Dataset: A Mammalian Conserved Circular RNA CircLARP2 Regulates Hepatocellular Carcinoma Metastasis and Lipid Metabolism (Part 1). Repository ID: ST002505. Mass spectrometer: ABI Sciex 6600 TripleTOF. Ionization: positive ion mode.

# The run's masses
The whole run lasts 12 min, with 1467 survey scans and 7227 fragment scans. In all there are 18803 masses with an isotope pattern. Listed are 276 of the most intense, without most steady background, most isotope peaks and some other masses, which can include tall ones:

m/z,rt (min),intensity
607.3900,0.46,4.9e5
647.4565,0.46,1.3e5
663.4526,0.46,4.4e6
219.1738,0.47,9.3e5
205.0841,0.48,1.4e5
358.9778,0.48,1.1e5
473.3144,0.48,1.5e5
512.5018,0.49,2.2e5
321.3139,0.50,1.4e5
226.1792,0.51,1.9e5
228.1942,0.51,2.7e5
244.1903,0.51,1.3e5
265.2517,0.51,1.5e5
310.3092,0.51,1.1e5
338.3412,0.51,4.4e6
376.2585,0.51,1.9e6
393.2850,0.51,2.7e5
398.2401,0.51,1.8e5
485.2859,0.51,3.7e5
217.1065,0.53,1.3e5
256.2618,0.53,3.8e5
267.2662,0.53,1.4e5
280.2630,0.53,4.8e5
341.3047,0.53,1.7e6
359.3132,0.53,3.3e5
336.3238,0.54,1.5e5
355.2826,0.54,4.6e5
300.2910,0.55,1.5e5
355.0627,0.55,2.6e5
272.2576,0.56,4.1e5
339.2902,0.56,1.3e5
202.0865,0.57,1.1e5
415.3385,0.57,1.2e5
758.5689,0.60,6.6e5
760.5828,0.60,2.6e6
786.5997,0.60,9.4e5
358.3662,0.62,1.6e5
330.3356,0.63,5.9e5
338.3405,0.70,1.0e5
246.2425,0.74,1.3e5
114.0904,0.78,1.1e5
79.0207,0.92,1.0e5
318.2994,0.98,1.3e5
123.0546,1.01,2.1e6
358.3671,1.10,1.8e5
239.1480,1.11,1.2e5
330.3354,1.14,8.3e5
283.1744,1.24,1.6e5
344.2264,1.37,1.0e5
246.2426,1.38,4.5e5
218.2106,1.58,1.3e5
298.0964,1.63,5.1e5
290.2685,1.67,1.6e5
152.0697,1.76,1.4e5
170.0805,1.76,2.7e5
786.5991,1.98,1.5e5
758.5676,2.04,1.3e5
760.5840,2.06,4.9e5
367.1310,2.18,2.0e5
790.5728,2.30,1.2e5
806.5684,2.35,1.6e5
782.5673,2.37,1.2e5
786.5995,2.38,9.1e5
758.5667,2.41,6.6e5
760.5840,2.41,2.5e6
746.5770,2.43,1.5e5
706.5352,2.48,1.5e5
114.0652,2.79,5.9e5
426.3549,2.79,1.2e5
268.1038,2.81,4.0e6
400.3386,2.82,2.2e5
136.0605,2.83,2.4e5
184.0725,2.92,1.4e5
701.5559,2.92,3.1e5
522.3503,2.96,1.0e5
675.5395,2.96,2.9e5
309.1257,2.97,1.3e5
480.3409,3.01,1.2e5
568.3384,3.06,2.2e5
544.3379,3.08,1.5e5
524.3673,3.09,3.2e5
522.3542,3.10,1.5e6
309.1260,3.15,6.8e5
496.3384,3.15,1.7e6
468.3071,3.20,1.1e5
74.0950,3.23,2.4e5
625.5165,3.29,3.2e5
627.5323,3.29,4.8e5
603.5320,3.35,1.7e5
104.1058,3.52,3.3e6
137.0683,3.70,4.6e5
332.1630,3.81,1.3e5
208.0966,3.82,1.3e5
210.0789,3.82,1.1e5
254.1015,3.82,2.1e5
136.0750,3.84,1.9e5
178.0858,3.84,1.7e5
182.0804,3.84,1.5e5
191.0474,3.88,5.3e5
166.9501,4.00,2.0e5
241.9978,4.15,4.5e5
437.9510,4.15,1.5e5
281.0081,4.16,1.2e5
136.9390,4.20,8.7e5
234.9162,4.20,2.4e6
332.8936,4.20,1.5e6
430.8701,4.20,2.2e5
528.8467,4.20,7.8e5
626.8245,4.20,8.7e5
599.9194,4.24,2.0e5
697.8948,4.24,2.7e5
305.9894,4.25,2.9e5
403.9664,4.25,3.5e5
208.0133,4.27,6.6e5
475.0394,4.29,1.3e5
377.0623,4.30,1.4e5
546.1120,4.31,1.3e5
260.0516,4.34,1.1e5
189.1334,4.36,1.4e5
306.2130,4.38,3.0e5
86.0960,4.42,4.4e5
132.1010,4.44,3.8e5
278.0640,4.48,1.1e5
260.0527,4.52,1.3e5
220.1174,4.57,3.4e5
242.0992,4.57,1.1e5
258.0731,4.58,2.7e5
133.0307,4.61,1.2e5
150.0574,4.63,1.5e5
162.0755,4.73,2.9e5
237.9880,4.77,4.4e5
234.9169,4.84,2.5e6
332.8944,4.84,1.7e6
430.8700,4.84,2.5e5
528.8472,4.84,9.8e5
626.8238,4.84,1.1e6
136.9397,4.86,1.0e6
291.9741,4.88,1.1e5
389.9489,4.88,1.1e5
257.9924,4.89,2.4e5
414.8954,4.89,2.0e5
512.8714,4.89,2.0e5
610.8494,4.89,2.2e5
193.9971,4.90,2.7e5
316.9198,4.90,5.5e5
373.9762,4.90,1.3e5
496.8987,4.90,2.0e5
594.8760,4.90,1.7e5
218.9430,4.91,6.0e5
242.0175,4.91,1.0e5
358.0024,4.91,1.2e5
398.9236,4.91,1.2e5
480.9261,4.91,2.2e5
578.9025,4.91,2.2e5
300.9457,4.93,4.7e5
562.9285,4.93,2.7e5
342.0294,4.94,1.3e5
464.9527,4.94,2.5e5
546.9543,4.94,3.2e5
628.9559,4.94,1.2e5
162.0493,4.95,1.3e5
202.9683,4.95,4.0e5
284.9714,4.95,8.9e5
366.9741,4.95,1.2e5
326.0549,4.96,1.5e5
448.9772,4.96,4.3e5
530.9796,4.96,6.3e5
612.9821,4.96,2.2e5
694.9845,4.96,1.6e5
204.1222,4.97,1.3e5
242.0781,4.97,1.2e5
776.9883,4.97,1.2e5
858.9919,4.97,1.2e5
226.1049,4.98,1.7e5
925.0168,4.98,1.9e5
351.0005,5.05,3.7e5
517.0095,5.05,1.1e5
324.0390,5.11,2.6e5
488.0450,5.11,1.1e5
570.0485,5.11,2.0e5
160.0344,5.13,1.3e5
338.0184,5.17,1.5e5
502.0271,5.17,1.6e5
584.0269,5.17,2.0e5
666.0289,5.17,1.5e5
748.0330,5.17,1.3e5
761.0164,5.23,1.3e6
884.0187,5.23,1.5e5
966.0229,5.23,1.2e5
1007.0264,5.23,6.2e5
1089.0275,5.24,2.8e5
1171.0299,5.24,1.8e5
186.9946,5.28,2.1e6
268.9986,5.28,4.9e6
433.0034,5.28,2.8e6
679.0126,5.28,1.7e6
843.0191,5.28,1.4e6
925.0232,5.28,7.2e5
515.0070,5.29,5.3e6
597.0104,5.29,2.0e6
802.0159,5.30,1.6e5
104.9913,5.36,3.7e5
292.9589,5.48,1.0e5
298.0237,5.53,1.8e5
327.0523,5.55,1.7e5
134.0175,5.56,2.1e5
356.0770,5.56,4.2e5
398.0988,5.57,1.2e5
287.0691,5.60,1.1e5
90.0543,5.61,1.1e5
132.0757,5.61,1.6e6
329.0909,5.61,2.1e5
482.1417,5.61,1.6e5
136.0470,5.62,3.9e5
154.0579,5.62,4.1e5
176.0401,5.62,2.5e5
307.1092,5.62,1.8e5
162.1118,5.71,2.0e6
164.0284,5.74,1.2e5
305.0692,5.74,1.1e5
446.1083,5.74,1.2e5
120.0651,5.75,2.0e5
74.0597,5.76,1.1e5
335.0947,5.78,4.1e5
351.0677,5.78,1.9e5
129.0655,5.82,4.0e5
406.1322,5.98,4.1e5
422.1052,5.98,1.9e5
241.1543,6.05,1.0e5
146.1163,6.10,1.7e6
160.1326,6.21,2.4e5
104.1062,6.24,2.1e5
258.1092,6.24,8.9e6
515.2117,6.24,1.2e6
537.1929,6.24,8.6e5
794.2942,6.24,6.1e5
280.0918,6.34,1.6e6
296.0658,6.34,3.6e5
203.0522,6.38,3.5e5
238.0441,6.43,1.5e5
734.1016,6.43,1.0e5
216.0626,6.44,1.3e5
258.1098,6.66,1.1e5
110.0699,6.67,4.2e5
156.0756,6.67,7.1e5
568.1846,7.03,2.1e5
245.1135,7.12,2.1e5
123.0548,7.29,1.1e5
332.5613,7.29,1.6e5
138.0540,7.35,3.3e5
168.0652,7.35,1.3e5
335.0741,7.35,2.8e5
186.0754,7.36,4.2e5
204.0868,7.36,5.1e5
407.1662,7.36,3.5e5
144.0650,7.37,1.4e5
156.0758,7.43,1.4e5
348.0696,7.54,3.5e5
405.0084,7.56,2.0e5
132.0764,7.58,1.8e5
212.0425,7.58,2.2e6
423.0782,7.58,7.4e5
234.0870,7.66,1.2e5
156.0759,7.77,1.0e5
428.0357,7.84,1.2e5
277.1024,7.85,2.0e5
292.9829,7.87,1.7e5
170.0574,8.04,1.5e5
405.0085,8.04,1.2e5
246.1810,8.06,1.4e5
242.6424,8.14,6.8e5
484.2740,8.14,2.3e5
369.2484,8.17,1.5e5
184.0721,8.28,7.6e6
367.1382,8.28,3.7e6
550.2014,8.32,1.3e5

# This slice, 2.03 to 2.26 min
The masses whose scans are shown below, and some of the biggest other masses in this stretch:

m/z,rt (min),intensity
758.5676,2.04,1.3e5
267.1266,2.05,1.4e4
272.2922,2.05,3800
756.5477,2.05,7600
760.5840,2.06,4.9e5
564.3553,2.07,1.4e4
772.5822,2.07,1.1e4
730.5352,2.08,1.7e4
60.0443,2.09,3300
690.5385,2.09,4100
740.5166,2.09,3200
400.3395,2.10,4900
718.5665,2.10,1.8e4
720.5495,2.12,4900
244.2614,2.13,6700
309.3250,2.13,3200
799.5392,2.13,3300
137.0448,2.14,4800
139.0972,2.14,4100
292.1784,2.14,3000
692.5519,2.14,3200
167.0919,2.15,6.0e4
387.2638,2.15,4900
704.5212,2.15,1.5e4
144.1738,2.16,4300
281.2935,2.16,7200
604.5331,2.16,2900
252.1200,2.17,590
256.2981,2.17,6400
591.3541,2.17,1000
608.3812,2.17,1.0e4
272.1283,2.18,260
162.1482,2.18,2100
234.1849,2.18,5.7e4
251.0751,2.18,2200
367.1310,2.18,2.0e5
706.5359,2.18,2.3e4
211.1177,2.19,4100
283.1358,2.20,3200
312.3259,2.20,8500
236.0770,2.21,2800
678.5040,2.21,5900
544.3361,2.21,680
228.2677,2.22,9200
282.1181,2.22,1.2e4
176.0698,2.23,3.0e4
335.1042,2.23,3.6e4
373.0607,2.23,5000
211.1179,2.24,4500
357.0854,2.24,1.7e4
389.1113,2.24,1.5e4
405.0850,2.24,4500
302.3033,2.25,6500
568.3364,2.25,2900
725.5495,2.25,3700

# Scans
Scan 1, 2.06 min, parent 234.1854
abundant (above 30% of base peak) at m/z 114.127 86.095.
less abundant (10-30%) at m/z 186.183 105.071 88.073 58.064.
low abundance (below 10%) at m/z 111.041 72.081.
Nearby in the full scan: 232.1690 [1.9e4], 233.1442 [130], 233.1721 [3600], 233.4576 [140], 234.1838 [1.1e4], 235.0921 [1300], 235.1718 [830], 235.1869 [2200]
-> Mass differences fit CH4S to 186.183. By mass alone: 114.127 C7H16N+, 72.081 C4H10N+, 58.064 C3H8N+.

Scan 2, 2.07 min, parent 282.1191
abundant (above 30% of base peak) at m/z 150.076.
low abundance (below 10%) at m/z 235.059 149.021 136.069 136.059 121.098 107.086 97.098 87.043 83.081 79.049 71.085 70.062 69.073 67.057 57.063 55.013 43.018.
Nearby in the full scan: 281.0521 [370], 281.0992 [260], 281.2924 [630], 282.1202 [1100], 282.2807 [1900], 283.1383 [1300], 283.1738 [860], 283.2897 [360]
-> The ion is C11H16N5O4+. Confidence 0.94.
Annotated peaks: 43.018 = C2H3O+

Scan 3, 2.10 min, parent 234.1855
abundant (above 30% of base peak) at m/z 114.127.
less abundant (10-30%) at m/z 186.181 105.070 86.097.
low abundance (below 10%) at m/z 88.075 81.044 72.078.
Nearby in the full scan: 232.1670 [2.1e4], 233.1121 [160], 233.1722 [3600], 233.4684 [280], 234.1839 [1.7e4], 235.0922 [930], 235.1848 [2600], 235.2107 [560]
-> Ranked ion formulas (unconfirmed): C15H24NO+, score 0.84. If right, neutral C15H23NO, [M+H]+. Under C15H24NO+: assigned ions: 114.127 C7H16N+, 105.070 C8H9+, 86.097 C5H12N+.

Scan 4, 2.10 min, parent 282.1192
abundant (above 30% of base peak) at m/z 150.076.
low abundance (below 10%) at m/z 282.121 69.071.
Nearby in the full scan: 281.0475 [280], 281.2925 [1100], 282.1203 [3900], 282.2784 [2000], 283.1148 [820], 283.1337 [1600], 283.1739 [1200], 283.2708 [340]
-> The ion is C11H16N5O4+. Confidence 0.98.
Annotated peaks: 69.071 = C5H9+; 282.121 = C11H16N5O4+ (precursor)

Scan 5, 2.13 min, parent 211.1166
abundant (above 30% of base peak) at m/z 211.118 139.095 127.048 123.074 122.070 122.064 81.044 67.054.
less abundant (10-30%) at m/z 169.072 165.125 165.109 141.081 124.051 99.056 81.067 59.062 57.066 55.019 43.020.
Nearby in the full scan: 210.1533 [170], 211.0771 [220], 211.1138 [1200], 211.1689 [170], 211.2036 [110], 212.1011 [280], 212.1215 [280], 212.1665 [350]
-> By mass alone: 99.056 C4H7N2O+, 81.044 C4H5N2+.

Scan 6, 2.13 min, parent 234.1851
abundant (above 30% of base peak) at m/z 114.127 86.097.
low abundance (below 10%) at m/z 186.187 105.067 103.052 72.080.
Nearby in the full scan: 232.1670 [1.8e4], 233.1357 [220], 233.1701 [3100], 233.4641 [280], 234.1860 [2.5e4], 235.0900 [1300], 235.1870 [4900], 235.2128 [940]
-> Ion formula probably C15H24NO+. The call may need more than this one scan. Confidence 0.64.
Possible structures for C15H23NO [M+H]+ (probability): 5-methyl-N-(2-phenylethyl)hexanamide, CC(C)CCCC(=O)NCCc1ccccc1 0.09; 4-methyl-N-(2-phenylethyl)hexanamide, CCC(C)CCC(=O)NCCc1ccccc1 0.04; not listed 0.87
Annotated peaks: 72.080 = C4H10N+ loss of C11H14O; 86.097 = C5H12N+ loss of C10H12O; 114.127 = C7H16N+ loss of C8H8O

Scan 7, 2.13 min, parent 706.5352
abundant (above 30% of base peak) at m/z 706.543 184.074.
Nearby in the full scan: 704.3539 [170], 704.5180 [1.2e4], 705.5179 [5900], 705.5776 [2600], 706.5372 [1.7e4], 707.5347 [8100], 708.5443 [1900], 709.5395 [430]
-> Fragments are those of a phosphatidylcholine. Mass fits PC 30:0, C38H76NO8P, as [M+H]+. Only the total of carbons and double bonds is known.

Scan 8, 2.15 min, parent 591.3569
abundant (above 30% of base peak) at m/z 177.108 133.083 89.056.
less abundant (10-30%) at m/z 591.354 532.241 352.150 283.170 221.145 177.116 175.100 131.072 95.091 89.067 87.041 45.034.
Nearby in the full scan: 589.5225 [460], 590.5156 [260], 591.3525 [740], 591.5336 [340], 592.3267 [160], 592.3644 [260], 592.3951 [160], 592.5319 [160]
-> The ion is C26H55O14+. A better scan would help confirm this. Much of the strong signal is not assigned to this ion.

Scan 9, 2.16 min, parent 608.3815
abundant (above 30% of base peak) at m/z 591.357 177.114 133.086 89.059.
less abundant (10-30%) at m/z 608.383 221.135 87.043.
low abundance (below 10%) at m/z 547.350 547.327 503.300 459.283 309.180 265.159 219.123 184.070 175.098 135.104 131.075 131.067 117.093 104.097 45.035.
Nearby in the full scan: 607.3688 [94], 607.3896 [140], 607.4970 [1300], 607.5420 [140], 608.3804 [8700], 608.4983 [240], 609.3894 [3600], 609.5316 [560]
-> The ion is C26H58NO14+. Confidence 1.00. Class: Organooxygen compounds.
Annotated peaks: 87.043 = C4H7O2+; 89.059 = C4H9O2+; 133.086 = C6H13O3+; 219.123 = C10H19O5+; 265.159 = C19H21O+; 547.327 = C24H51O13+ loss of C2H7NO; 591.357 = C26H55O14+ loss of NH3; 608.383 = C26H58NO14+ (precursor)

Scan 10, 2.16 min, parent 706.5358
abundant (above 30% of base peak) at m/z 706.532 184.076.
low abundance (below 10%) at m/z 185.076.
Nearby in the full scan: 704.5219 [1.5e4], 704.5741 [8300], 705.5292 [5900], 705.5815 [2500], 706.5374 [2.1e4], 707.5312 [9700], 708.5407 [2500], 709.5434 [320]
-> Ion C38H77NO8P+, likely [M+H]+ of C38H76NO8P; structure open. Confidence 0.97.
Annotated peaks: 184.076 = C12H10NO+; 706.532 = C38H77NO8P+ (precursor)

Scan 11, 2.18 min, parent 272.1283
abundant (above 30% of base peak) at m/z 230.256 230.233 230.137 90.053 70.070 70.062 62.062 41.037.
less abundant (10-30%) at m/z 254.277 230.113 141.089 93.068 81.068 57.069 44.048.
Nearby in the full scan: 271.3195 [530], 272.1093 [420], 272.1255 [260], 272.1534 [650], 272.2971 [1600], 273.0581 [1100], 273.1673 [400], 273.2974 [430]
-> By mass alone: 57.069 C4H9+, 41.037 C3H5+. The spectrum may be mixed.

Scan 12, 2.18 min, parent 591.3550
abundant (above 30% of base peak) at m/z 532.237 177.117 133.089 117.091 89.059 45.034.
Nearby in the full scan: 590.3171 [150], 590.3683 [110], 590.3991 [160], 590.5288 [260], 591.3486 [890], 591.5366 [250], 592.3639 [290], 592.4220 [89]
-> Comes out with scan 9, whose fragments include this mass, so it may be a piece broken off in the ion source. Going by this scan only: [M+H]+ of C26H54O14, probably HO-PEG13-OH, OCCOCCOCCOCCOCCOCCOCCOCCOCCOCCOCCOCCOCCO. Confidence 0.84. Class: Organooxygen compounds. A better scan would help confirm this.
Possible structures for C26H54O14 [M+H]+ (probability): HO-PEG13-OH, OCCOCCOCCOCCOCCOCCOCCOCCOCCOCCOCCOCCOCCO 0.84; not listed 0.16
Annotated peaks: 45.034 = C2H5O+; 89.059 = C4H9O2+; 117.091 = C6H13O2+

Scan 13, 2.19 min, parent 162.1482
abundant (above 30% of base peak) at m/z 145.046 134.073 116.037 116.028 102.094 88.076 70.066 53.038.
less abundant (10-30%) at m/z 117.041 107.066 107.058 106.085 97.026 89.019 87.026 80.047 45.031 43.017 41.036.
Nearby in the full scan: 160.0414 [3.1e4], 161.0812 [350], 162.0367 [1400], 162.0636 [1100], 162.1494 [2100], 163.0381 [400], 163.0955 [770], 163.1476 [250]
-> Ion formula probably C8H20NO2+. Much of the strong signal is not assigned to this ion. The spectrum may be mixed.

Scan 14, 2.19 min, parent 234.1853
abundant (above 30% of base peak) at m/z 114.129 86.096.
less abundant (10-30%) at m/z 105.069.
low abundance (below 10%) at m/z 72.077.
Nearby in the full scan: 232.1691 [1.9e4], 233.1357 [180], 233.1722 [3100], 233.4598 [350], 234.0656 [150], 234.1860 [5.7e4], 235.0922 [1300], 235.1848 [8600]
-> Ranked ion formulas (unconfirmed): C15H24NO+, score 0.90. If right, neutral C15H23NO, [M+H]+. Under C15H24NO+: fragment formulas: 114.129 C7H16N+, 105.069 C8H9+, 86.096 C5H12N+.

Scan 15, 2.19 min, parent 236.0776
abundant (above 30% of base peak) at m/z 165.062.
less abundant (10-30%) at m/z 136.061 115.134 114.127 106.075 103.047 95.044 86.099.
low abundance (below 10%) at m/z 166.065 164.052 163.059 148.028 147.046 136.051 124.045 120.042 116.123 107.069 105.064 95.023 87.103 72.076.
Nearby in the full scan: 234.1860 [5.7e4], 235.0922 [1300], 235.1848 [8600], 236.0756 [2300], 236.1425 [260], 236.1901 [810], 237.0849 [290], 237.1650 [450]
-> By mass alone: 95.023 C4H3N2O+.

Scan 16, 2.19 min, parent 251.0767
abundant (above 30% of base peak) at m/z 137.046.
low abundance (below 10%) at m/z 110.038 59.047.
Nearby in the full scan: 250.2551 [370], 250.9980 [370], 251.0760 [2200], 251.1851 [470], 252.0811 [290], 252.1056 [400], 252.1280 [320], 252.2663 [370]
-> Ion C10H11N4O4+, likely [M+H]+ of C10H10N4O4; structure open. Confidence 0.98.
Possible structures for C10H10N4O4 [M+H]+ (probability): O=c1[nH]cnc2c1ncn2C1OC(CO)=CC1O 0.07; O=c1[nH]cnc2c1ncn2C1C=C(O)C(CO)O1 (in silico) 0.04; not listed 0.89
Annotated peaks: 137.046 = C5H5N4O+ loss of C5H6O3

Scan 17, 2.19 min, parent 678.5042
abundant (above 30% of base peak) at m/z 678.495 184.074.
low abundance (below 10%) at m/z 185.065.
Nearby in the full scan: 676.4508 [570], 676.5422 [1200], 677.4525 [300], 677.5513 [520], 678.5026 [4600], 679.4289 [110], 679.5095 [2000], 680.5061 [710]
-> PC 28:0, C36H72NO8P, [M+H]+; phosphatidylcholine by its class-specific fragments. Only the total of carbons and double bonds is known.

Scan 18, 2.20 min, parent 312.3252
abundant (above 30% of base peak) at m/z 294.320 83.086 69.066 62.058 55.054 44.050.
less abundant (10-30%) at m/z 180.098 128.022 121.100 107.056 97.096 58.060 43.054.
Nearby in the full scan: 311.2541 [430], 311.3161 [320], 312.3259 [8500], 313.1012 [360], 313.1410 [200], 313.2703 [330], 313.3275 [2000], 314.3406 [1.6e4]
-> Ion formula probably C20H42NO+.

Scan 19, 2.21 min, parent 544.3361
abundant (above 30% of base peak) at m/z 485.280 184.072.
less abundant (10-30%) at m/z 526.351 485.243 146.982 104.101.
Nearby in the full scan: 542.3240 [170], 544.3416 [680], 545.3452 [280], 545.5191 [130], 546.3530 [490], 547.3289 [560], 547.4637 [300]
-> The ion is C28H51NO7P+. A better scan would help confirm this.

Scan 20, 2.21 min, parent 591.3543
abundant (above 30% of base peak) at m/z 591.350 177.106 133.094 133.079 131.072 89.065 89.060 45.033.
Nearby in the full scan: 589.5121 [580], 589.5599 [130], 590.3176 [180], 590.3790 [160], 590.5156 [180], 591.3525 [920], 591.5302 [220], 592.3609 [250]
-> Appears at about the same time as scan 9, which has this ion among its fragments, so it may be a piece formed before the scan. From this scan alone: Ion formula probably C26H55O14+. A better scan would help confirm this.

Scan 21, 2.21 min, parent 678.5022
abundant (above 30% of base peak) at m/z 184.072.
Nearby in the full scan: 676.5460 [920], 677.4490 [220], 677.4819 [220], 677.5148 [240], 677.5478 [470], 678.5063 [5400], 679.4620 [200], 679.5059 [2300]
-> Fragments are those of a phosphatidylcholine. Mass fits PC 28:0, C36H72NO8P, as [M+H]+. Sum composition; the individual chains are not resolved.
Annotated peaks: 184.072 = C5H15NO4P+

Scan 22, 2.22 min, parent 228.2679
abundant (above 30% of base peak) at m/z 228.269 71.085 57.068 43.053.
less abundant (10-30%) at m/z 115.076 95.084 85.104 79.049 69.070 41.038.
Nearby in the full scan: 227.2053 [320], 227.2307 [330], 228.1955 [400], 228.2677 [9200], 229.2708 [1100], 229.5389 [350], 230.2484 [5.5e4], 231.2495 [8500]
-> Ion formula probably C15H34N+. The call may need more than this one scan. Much of the strong signal is not assigned to this ion.

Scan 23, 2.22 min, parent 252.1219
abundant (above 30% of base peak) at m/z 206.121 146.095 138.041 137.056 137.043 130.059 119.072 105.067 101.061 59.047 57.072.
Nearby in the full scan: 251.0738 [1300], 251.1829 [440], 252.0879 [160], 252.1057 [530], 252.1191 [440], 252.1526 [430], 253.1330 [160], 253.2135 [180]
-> Ion formula probably C13H18NO4+. The call may need more than this one scan. Much of the strong signal is not assigned to this ion. The spectrum may be mixed.

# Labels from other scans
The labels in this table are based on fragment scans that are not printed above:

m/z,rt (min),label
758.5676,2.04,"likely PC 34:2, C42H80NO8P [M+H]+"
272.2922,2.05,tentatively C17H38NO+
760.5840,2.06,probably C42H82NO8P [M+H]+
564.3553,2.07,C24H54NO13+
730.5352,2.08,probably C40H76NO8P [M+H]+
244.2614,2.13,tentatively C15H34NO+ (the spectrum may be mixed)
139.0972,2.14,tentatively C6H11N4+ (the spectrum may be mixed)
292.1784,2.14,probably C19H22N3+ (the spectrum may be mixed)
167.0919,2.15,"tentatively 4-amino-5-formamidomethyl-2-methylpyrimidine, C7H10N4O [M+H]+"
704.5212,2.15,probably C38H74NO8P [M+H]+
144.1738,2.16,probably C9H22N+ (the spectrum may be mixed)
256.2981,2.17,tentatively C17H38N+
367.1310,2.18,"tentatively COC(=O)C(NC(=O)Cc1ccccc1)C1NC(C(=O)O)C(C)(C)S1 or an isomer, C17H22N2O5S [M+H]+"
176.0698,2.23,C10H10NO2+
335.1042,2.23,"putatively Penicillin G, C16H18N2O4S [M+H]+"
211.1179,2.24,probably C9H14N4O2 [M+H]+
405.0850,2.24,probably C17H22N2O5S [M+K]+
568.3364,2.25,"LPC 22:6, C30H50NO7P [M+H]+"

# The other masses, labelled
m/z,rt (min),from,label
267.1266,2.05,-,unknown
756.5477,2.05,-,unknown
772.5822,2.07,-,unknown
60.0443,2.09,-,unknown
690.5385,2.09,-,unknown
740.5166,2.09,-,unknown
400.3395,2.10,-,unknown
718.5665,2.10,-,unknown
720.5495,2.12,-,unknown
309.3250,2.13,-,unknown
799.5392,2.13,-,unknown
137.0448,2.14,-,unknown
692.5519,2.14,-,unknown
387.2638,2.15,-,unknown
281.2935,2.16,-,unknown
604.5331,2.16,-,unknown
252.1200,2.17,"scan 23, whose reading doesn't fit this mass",unknown
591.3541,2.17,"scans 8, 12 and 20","likely HO-PEG13-OH, C26H54O14 [M+H]+, usually a lab contaminant"
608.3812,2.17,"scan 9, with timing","probably [M+NH4]+ of the molecule that gives 591.3541 (likely HO-PEG13-OH), usually a lab contaminant"
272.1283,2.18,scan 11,unknown
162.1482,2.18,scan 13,tentatively C8H20NO2+ (the spectrum may be mixed)
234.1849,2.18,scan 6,tentatively C15H24NO+
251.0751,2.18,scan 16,probably C10H10N4O4 [M+H]+
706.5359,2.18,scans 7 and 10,"PC 30:0, C38H76NO8P [M+H]+"
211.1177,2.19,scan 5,unknown
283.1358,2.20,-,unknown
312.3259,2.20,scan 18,tentatively C20H42NO+
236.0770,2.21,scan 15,unknown
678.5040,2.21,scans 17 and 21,"PC 28:0, C36H72NO8P [M+H]+"
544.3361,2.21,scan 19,probably C28H51NO7P+
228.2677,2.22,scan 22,tentatively C15H34N+ (the spectrum may be mixed)
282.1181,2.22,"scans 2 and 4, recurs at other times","C11H16N5O4+ (perhaps background, or a peak's tail)"
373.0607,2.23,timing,probably [M+K]+ of the molecule that gives 335.1042 (putatively Penicillin G)
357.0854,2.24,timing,probably [M+Na]+ of the molecule that gives 335.1042 (putatively Penicillin G)
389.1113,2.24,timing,probably [M+Na]+ of the molecule that gives 405.0850 (C17H22N2O5S)
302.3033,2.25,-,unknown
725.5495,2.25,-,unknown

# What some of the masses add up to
- At 2.17 min, 2 masses probably come from one molecule, likely HO-PEG13-OH (C26H54O14), usually a lab contaminant: 591.3541 [M+H]+ and 608.3812 [M+NH4]+.
- At 2.23 min, 3 masses probably come from one molecule, putatively Penicillin G (C16H18N2O4S): 335.1042 [M+H]+, 357.0854 [M+Na]+ and 373.0607 [M+K]+.
- At 2.24 min, 2 masses probably come from one molecule, C17H22N2O5S: 405.0850 [M+K]+ and 389.1113 [M+Na]+.